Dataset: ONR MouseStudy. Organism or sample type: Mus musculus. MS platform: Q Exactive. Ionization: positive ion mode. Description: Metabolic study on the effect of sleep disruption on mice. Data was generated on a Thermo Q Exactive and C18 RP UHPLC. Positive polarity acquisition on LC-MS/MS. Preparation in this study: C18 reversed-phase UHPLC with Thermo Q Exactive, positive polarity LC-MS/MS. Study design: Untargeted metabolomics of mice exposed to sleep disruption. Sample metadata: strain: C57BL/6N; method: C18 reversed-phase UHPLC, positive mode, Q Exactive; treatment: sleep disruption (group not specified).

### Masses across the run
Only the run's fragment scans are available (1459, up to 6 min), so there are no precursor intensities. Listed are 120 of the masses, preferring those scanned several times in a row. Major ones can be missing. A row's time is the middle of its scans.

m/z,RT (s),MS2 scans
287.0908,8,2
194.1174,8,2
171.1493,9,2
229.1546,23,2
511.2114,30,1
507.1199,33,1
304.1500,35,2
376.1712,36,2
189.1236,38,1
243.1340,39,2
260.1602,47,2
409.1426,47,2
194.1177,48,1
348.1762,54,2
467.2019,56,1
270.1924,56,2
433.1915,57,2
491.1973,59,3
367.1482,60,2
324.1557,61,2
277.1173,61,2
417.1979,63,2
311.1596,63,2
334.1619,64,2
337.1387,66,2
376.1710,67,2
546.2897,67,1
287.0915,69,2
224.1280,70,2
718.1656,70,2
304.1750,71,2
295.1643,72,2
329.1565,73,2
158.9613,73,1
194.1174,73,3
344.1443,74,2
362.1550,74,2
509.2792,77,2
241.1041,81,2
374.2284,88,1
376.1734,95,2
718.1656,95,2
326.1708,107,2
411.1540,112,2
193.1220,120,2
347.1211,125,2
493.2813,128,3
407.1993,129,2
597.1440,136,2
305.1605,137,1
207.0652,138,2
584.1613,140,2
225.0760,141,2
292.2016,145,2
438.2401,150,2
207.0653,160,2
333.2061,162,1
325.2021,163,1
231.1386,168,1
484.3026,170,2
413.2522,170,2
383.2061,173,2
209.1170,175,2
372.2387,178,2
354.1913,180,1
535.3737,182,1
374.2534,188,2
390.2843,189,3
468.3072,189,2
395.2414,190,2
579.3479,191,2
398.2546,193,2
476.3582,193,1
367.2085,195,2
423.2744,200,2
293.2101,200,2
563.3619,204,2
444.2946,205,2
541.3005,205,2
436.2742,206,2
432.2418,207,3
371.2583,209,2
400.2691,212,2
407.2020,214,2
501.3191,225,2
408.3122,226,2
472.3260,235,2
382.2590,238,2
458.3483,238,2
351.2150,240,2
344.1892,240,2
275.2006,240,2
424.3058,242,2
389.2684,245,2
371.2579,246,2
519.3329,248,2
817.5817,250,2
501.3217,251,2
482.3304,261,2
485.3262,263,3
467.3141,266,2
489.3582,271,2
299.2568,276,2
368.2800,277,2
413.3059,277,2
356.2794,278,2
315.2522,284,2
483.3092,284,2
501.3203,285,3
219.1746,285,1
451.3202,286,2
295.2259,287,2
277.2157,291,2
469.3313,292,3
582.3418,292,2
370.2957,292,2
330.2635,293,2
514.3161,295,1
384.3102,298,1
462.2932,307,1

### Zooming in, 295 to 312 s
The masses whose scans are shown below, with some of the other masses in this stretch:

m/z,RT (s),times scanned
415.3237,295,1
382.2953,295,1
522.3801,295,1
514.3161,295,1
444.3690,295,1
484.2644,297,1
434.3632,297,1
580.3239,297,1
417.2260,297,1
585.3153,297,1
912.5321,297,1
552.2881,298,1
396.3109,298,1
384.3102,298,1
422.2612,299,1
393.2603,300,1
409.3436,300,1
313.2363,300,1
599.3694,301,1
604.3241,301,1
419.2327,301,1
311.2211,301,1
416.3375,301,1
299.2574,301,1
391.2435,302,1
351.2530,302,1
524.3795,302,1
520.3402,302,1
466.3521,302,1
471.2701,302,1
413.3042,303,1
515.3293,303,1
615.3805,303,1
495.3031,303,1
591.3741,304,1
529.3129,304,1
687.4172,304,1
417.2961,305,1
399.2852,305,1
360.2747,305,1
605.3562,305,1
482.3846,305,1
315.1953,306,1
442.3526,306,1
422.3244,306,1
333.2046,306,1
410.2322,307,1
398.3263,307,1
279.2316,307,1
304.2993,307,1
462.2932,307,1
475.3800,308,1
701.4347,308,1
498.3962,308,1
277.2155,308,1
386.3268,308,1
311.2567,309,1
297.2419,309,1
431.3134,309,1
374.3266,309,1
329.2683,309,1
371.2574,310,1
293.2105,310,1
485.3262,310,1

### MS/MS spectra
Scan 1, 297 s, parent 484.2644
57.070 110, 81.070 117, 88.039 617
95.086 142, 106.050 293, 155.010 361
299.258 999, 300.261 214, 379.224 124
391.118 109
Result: A weak lead: LPS 15:0, C21H42NO9P, [M+H]+. A better scan would help confirm this.
Peak formulas, by exact mass:
- 57.070: C4H9+
- 81.070: C6H9+
- 88.039: C3H6NO2+
- 95.086: C7H11+
- 106.050: C3H8NO3+
- 155.010: C3H8O5P+
- 299.258: C18H35O3+
- 379.224: C18H36O6P+

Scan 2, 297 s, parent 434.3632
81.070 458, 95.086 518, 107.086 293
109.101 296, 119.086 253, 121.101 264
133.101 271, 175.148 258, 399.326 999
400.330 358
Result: The ion is C27H48NO3+. Class: Steroids and steroid derivatives.
Peak formulas, by exact mass:
- 81.070: C6H9+
- 95.086: C7H11+
- 107.086: C8H11+
- 109.101: C8H13+
- 119.086: C9H11+
- 133.101: C10H13+
- 175.148: C13H19+
- 399.326: C27H43O2+ (H2O + NH3 lost)

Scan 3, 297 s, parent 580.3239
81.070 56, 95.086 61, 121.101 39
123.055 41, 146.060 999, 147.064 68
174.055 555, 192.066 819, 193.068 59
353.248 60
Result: Low-mass fragments fit 95.086 C7H11+, 81.070 C6H9+.

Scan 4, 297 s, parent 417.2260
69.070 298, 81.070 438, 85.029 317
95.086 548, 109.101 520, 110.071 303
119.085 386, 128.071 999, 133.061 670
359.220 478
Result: Best ion formula, uncertain: C24H33O6+. Another ion of the same compound would help confirm this.
Peak formulas, by exact mass:
- 69.070: C5H9+
- 81.070: C6H9+
- 85.029: C4H5O2+
- 95.086: C7H11+
- 109.101: C8H13+
- 119.085: C9H11+
- 359.220: C22H31O4+ (C2H2O2 lost)

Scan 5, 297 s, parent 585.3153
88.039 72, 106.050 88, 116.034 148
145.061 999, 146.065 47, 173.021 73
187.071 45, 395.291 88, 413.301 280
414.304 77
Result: C25H50N2O11P+; most likely C25H49N2O11P as [M+H]+. No structure assigned.
Candidates for C25H49N2O11P [M+H]+, with the chance of each:
- CC(C)CCCCCCCCCCCC(O)CC(=O)NCC(=O)NC(COP(=O)(O)OCC(O)CO)C(=O)O (in silico), p=15%
- none of these, p=85%
Peak formulas, by exact mass:
- 88.039: C3H6NO2+
- 106.050: C3H8NO3+
- 116.034: C4H6NO3+
- 145.061: C5H9N2O3+
- 173.021: C3H10O6P+
- 187.071: C7H11N2O4+

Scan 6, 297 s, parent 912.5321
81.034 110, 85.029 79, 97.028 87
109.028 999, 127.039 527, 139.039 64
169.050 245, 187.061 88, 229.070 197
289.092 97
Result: C47H78NO16+; most likely C47H74O16 as [M+NH4]+. No structure assigned.
Peak formulas, by exact mass:
- 81.034: C5H5O+
- 85.029: C4H5O2+
- 97.028: C5H5O2+
- 109.028: C6H5O2+
- 127.039: C6H7O3+
- 139.039: C7H7O3+
- 169.050: C8H9O4+
- 187.061: C8H11O5+
- 229.070: C10H13O6+
- 289.092: C12H17O8+

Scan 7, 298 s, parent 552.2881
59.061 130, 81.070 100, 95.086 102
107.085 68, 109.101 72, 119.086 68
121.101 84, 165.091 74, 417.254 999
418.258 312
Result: Low-mass fragments fit 119.086 C9H11+, 109.101 C8H13+, 107.085 C8H11+, 95.086 C7H11+, 81.070 C6H9+, 59.061 C2H7N2+.

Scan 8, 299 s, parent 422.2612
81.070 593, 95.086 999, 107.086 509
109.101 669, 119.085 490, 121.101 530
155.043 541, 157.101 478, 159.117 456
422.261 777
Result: C20H37N3NaO5+; most likely C20H37N3O5 as [M+Na]+. No structure assigned. A better scan would help confirm this.
Candidates for C20H37N3O5 [M+Na]+, with the chance of each:
- CCCCCCCCCCCCCC(=O)NCC(=O)NC(CC(N)=O)C(=O)O, p=10%
- none of these, p=90%
Peak formulas, by exact mass:
- 81.070: C6H9+
- 95.086: C7H11+
- 107.086: C8H11+
- 109.101: C8H13+
- 119.085: C9H11+
- 155.043: C4H8N2NaO3+
- 157.101: C12H13+
- 159.117: C12H15+
- 422.261: C20H37N3NaO5+ (precursor)

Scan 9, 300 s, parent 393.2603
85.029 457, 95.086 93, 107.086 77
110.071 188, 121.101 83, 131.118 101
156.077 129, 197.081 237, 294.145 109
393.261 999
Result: Best ion formula, uncertain: C23H37O5+. A better scan would help confirm this.
Peak formulas, by exact mass:
- 85.029: C4H5O2+
- 95.086: C7H11+
- 107.086: C8H11+
- 197.081: C10H13O4+
- 294.145: C16H22O5+•
- 393.261: C23H37O5+ (precursor)

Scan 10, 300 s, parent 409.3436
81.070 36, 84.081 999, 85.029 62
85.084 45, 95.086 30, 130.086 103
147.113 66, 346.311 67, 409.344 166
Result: C24H45N2O3+; most likely C24H44N2O3 as [M+H]+. No structure assigned.
Peak formulas, by exact mass:
- 84.081: C5H10N+
- 85.029: C4H5O2+
- 130.086: C6H12NO2+
- 147.113: C6H15N2O2+
- 346.311: C23H40NO+ (CH5NO2 lost)
- 409.344: C24H45N2O3+ (precursor)

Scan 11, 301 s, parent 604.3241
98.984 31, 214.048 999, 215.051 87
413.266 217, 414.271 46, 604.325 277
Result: C34H47NNaO7+; most likely C34H47NO7 as [M+Na]+. No structure assigned. A better scan would help confirm this.
Candidates for C34H47NO7 [M+Na]+, with the chance of each:
- CC(CCC(=O)O)C1CCC2C3C(O)CC4CC(OC(=O)CC5C(=O)Nc6ccccc65)CCC4(C)C3CC(O)C12C (in silico), p=14%
- none of these, p=86%
Peak formulas, by exact mass:
- 214.048: C10H9NNaO3+
- 604.325: C34H47NNaO7+ (precursor)

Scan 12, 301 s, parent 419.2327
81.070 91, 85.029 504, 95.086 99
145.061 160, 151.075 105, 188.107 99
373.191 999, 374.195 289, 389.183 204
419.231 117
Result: Best ion formula, uncertain: C26H31N2O3+.
Peak formulas, by exact mass:
- 81.070: C6H9+
- 85.029: C4H5O2+
- 95.086: C7H11+
- 145.061: C5H9N2O3+
- 151.075: C9H11O2+
- 188.107: C12H14NO+
- 373.191: C24H25N2O2+ (C2H6O lost)
- 419.231: C26H31N2O3+ (precursor)

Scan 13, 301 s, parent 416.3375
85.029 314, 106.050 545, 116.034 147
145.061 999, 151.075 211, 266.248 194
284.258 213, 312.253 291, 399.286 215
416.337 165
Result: The ion is C23H46NO5+. A better scan would help confirm this.
Peak formulas, by exact mass:
- 85.029: C4H5O2+
- 106.050: C3H8NO3+
- 116.034: C4H6NO3+
- 151.075: C9H11O2+
- 266.248: C17H32NO+
- 284.258: C17H34NO2+
- 312.253: C18H34NO3+
- 416.337: C23H46NO5+ (precursor)

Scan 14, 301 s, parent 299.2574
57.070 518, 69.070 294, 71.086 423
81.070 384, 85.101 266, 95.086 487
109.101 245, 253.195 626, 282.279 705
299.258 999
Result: The ion is C18H35O3+.
Peak formulas, by exact mass:
- 57.070: C4H9+
- 69.070: C5H9+
- 71.086: C5H11+
- 81.070: C6H9+
- 85.101: C6H13+
- 95.086: C7H11+
- 109.101: C8H13+
- 299.258: C18H35O3+ (precursor)

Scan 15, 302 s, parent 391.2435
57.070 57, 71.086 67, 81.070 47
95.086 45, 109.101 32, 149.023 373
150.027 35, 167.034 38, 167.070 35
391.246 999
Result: Best ion formula, uncertain: C21H36NaO5+.
Peak formulas, by exact mass:
- 57.070: C4H9+
- 71.086: C5H11+
- 81.070: C6H9+
- 95.086: C7H11+
- 109.101: C8H13+
- 149.023: C8H5O3+
- 167.034: C8H7O4+
- 167.070: C9H11O3+
- 391.246: C21H36NaO5+ (precursor)

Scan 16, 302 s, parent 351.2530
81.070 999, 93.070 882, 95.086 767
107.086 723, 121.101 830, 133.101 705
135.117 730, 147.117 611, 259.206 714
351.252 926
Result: A weak lead: MG 18:4, C21H34O4, [M+H]+.
Peak formulas, by exact mass:
- 81.070: C6H9+
- 93.070: C7H9+
- 95.086: C7H11+
- 107.086: C8H11+
- 133.101: C10H13+
- 135.117: C10H15+
- 147.117: C11H15+
- 259.206: C18H27O+ (C3H8O3 lost)
- 351.252: C21H35O4+ (precursor)

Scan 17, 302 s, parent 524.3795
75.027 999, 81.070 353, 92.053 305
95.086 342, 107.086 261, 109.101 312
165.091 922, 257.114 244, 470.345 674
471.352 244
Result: C30H54NO4S+; most likely C30H53NO4S as [M+H]+. No structure assigned. Class: Steroids and steroid derivatives.
Candidates for C30H53NO4S [M+H]+, with the chance of each:
- CSCCNC(=O)C(C)CCCC(C)C1CCC2C3C(O)CC4CC(O)CCC4(C)C3CC(O)C12C (in silico), p=22%
- none of these, p=78%
Peak formulas, by exact mass:
- 75.027: C3H7S+
- 81.070: C6H9+
- 92.053: C3H10NS+
- 95.086: C7H11+
- 107.086: C8H11+
- 109.101: C8H13+
- 165.091: C10H13O2+
- 470.345: C30H48NOS+ (3 H2O lost)
- 471.352: C27H51O4S+ (C3H3N lost)

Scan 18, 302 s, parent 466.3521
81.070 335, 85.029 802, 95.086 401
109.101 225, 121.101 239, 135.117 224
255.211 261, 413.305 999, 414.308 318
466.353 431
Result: acylcarnitine; CAR 20:3;O; C27H47NO5; [M+H]+.
Peak formulas, by exact mass:
- 81.070: C6H9+
- 85.029: C4H5O2+
- 95.086: C7H11+
- 109.101: C8H13+
- 135.117: C10H15+
- 255.211: C19H27+
- 413.305: C27H41O3+ (2 H2O + NH3 lost)
- 466.353: C27H48NO5+ (precursor)

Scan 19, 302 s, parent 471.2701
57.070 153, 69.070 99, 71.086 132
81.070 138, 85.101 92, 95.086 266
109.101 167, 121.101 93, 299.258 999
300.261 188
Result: Probably LPG 15:0, C21H43O9P, as [M+H]+. A better scan would help confirm this.
Peak formulas, by exact mass:
- 57.070: C4H9+
- 69.070: C5H9+
- 71.086: C5H11+
- 81.070: C6H9+
- 85.101: C6H13+
- 95.086: C7H11+
- 109.101: C8H13+
- 299.258: C18H35O3+

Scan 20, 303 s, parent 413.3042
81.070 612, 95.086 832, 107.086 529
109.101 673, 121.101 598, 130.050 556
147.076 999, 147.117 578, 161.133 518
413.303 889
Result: Best ion formula, uncertain: C27H41O3+.
Peak formulas, by exact mass:
- 81.070: C6H9+
- 95.086: C7H11+
- 107.086: C8H11+
- 109.101: C8H13+
- 147.117: C11H15+
- 161.133: C12H17+
- 413.303: C27H41O3+ (precursor)

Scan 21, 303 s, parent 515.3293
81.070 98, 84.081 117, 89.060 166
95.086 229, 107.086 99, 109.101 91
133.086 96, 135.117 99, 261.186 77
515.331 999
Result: Low-mass fragments fit 135.117 C10H15+, 109.101 C8H13+, 107.086 C8H11+, 95.086 C7H11+, 89.060 C4H9O2+, 84.081 C5H10N+, 81.070 C6H9+. Often a marker: 89.060 (polyethylene glycol unit), 84.081 (lysine or pipecolate immonium); isomers are possible.

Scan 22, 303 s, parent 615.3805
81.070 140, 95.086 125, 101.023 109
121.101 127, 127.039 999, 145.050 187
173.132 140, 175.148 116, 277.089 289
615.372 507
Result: Low-mass fragments fit 173.132 C13H17+, 101.023 C4H5O3+, 95.086 C7H11+, 81.070 C6H9+.

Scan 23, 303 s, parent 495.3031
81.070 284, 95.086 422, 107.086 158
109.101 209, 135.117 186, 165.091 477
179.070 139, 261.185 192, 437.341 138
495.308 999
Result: Low-mass fragments fit 135.117 C10H15+, 109.101 C8H13+, 107.086 C8H11+, 95.086 C7H11+, 81.070 C6H9+.

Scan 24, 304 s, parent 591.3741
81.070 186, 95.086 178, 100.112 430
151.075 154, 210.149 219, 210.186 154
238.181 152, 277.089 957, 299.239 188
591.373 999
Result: Low-mass fragments fit 100.112 C6H14N+, 95.086 C7H11+, 81.070 C6H9+.

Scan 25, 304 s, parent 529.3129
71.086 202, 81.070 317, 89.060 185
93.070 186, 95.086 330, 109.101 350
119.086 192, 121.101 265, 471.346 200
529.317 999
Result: Candidate ion formulas, none certain: C26H45N2O9+, score 0.42. Low-mass fragments fit 119.086 C9H11+, 109.101 C8H13+, 95.086 C7H11+, 93.070 C7H9+, 89.060 C4H9O2+, 81.070 C6H9+, 71.086 C5H11+. Often a marker: 89.060 (polyethylene glycol unit); isomers are possible.

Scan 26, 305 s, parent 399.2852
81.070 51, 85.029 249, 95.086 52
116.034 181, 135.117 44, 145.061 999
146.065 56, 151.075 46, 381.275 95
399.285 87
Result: Best ion formula, uncertain: C21H39N2O5+. A better scan would help confirm this.
Peak formulas, by exact mass:
- 81.070: C6H9+
- 85.029: C4H5O2+
- 95.086: C7H11+
- 116.034: C4H6NO3+
- 135.117: C10H15+
- 145.061: C5H9N2O3+
- 151.075: C9H11O2+
- 381.275: C21H37N2O4+ (H2O lost)
- 399.285: C21H39N2O5+ (precursor)

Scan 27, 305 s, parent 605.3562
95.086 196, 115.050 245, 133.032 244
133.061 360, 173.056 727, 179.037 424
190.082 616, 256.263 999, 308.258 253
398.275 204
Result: Low-mass fragments fit 95.086 C7H11+.

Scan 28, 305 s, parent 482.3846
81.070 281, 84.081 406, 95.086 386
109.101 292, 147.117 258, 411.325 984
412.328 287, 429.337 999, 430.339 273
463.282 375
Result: The ion is C28H52NO5+. A better scan would help confirm this.
Peak formulas, by exact mass:
- 81.070: C6H9+
- 95.086: C7H11+
- 109.101: C8H13+
- 147.117: C11H15+
- 411.325: C28H43O2+
- 429.337: C28H45O3+ (2 H2O + NH3 lost)

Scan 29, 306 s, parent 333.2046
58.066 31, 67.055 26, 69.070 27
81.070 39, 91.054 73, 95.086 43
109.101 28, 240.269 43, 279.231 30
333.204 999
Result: C18H30NaO4+; most likely C18H30O4 as [M+Na]+. No structure assigned.
Peak formulas, by exact mass:
- 67.055: C5H7+
- 69.070: C5H9+
- 81.070: C6H9+
- 91.054: C7H7+
- 95.086: C7H11+
- 109.101: C8H13+
- 333.204: C18H30NaO4+ (precursor)

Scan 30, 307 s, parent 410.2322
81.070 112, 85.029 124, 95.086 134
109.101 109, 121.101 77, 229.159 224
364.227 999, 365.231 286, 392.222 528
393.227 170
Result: Best ion formula, uncertain: C25H32NO4+.
Peak formulas, by exact mass:
- 81.070: C6H9+
- 85.029: C4H5O2+
- 95.086: C7H11+
- 109.101: C8H13+
- 229.159: C16H21O+
- 364.227: C24H30NO2+ (CH2O2 lost)
- 392.222: C25H30NO3+ (H2O lost)

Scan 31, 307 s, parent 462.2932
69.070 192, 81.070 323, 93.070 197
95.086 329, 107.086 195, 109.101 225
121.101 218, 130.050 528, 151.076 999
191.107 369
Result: Low-mass fragments fit 130.050 C5H8NO3+, 109.101 C8H13+, 107.086 C8H11+, 95.086 C7H11+, 93.070 C7H9+, 81.070 C6H9+, 69.070 C5H9+.

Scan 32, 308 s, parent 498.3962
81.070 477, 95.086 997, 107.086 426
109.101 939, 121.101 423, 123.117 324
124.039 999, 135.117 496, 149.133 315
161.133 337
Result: Candidate ion formulas, none certain: C32H52NO3+, score 0.39. Low-mass fragments fit 161.133 C12H17+, 149.133 C11H17+, 135.117 C10H15+, 123.117 C9H15+, 109.101 C8H13+, 107.086 C8H11+, 95.086 C7H11+, 81.070 C6H9+.

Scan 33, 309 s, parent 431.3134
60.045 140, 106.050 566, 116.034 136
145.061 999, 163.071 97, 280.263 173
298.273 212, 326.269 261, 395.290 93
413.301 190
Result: C22H43N2O6+; most likely C22H42N2O6 as [M+H]+. No structure assigned.
Peak formulas, by exact mass:
- 60.045: C2H6NO+
- 106.050: C3H8NO3+
- 116.034: C4H6NO3+
- 145.061: C5H9N2O3+
- 163.071: C5H11N2O4+
- 280.263: C18H34NO+
- 298.273: C18H36NO2+
- 326.269: C19H36NO3+
- 395.290: C22H39N2O4+ (2 H2O lost)
- 413.301: C22H41N2O5+ (H2O lost)

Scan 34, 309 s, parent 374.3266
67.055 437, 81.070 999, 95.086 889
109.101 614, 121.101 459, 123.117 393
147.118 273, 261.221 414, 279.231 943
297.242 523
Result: C21H44NO4+; most likely C21H40O4 as [M+NH4]+. No structure assigned.
Peak formulas, by exact mass:
- 67.055: C5H7+
- 81.070: C6H9+
- 95.086: C7H11+
- 109.101: C8H13+
- 123.117: C9H15+
- 147.118: C11H15+
- 261.221: C18H29O+
- 279.231: C18H31O2+
- 297.242: C18H33O3+

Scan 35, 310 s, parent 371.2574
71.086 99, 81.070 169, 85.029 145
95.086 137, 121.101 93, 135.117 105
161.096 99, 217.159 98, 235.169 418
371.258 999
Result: Tentatively 3-oxochola-4,6-dien-24-oate, CC(CCC(=O)O)C1CCC2C3C=CC4=CC(=O)CCC4(C)C3CCC12C (C24H34O3, [M+H]+).
Candidates for C24H34O3 [M+H]+, with the chance of each:
- 3-oxochola-4,6-dien-24-oate, CC(CCC(=O)O)C1CCC2C3C=CC4=CC(=O)CCC4(C)C3CCC12C, p=56%
- CC(CCC(=O)O)C1CCC2C3C=CC4=CCCC(=O)C4(C)C3CCC12C, p=6%
- CC(CC(=O)O)C1CCC2C3C=CC4=CC(=O)CC(C)C4(C)C3CCC12C, p=4%
- none of these, p=34%
Peak formulas, by exact mass:
- 71.086: C5H11+
- 81.070: C6H9+
- 85.029: C4H5O2+
- 95.086: C7H11+
- 135.117: C10H15+
- 161.096: C11H13O+
- 217.159: C15H21O+
- 235.169: C15H23O2+
- 371.258: C24H35O3+ (precursor)

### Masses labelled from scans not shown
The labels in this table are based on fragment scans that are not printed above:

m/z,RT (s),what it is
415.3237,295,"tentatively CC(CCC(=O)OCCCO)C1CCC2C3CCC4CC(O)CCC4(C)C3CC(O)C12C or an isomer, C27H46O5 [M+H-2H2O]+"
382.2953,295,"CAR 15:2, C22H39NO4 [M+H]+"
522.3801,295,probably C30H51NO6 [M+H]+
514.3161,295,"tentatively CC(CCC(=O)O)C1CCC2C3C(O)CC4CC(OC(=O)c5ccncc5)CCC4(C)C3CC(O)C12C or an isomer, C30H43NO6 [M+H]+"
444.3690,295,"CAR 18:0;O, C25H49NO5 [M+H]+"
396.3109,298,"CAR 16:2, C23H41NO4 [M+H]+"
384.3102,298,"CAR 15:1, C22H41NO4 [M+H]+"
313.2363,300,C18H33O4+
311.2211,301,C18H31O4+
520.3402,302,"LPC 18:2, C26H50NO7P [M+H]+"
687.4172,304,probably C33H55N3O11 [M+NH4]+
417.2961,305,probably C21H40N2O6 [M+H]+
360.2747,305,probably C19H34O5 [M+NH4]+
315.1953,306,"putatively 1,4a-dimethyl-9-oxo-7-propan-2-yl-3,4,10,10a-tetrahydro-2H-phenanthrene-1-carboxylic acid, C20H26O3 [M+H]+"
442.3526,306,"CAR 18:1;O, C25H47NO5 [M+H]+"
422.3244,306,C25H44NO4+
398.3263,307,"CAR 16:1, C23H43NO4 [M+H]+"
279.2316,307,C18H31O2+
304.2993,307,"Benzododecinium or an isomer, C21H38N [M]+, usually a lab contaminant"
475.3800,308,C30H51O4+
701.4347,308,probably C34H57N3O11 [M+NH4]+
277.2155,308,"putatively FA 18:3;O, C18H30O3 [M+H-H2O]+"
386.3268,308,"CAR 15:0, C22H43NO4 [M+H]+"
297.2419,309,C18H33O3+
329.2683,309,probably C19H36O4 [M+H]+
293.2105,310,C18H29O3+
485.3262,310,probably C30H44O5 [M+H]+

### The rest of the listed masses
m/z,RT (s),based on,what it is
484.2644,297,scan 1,"tentatively LPS 15:0, C21H42NO9P [M+H]+"
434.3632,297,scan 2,C27H48NO3+
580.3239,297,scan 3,unknown
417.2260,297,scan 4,tentatively C24H33O6+
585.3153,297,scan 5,probably C25H49N2O11P [M+H]+
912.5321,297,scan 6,probably C47H74O16 [M+NH4]+
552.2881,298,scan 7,unknown
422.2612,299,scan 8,probably C20H37N3O5 [M+Na]+
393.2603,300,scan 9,tentatively C23H37O5+
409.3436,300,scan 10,probably C24H44N2O3 [M+H]+
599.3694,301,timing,probably [M+NH4]+ of the molecule that gives 604.3241 (C34H47NO7)
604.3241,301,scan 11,probably C34H47NO7 [M+Na]+
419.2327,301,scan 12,tentatively C26H31N2O3+
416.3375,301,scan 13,probably C23H46NO5+
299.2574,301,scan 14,C18H35O3+
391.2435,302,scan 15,tentatively C21H36NaO5+
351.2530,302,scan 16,"tentatively MG 18:4, C21H34O4 [M+H]+"
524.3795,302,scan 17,probably C30H53NO4S [M+H]+
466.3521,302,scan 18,"CAR 20:3;O, C27H47NO5 [M+H]+"
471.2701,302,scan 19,"likely LPG 15:0, C21H43O9P [M+H]+"
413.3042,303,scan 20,tentatively C27H41O3+
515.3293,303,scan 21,unknown
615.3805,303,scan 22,unknown
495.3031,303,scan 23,unknown
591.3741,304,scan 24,unknown
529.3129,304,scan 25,unknown
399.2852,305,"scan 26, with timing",probably [M+H-H2O]+ of the molecule that gives 417.2961 (C21H40N2O6)
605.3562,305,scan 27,unknown
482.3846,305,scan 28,probably C28H52NO5+
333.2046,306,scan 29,probably C18H30O4 [M+Na]+
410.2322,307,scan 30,tentatively C25H32NO4+
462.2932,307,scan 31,unknown
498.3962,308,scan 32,unknown
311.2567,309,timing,probably [M+H-H2O]+ of the molecule that gives 329.2683 (C19H36O4)
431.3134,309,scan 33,probably C22H42N2O6 [M+H]+
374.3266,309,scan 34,probably C21H40O4 [M+NH4]+
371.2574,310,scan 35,"tentatively 3-oxochola-4,6-dien-24-oate, C24H34O3 [M+H]+"

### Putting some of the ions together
- At 301 s, 2 masses probably come from one molecule, C34H47NO7: 604.3241 [M+Na]+ and 599.3694 [M+NH4]+.
- At 305 s, 2 masses probably come from one molecule, C21H40N2O6: 417.2961 [M+H]+ and 399.2852 [M+H-H2O]+.
- At 309 s, 2 masses probably come from one molecule, C19H36O4: 329.2683 [M+H]+ and 311.2567 [M+H-H2O]+.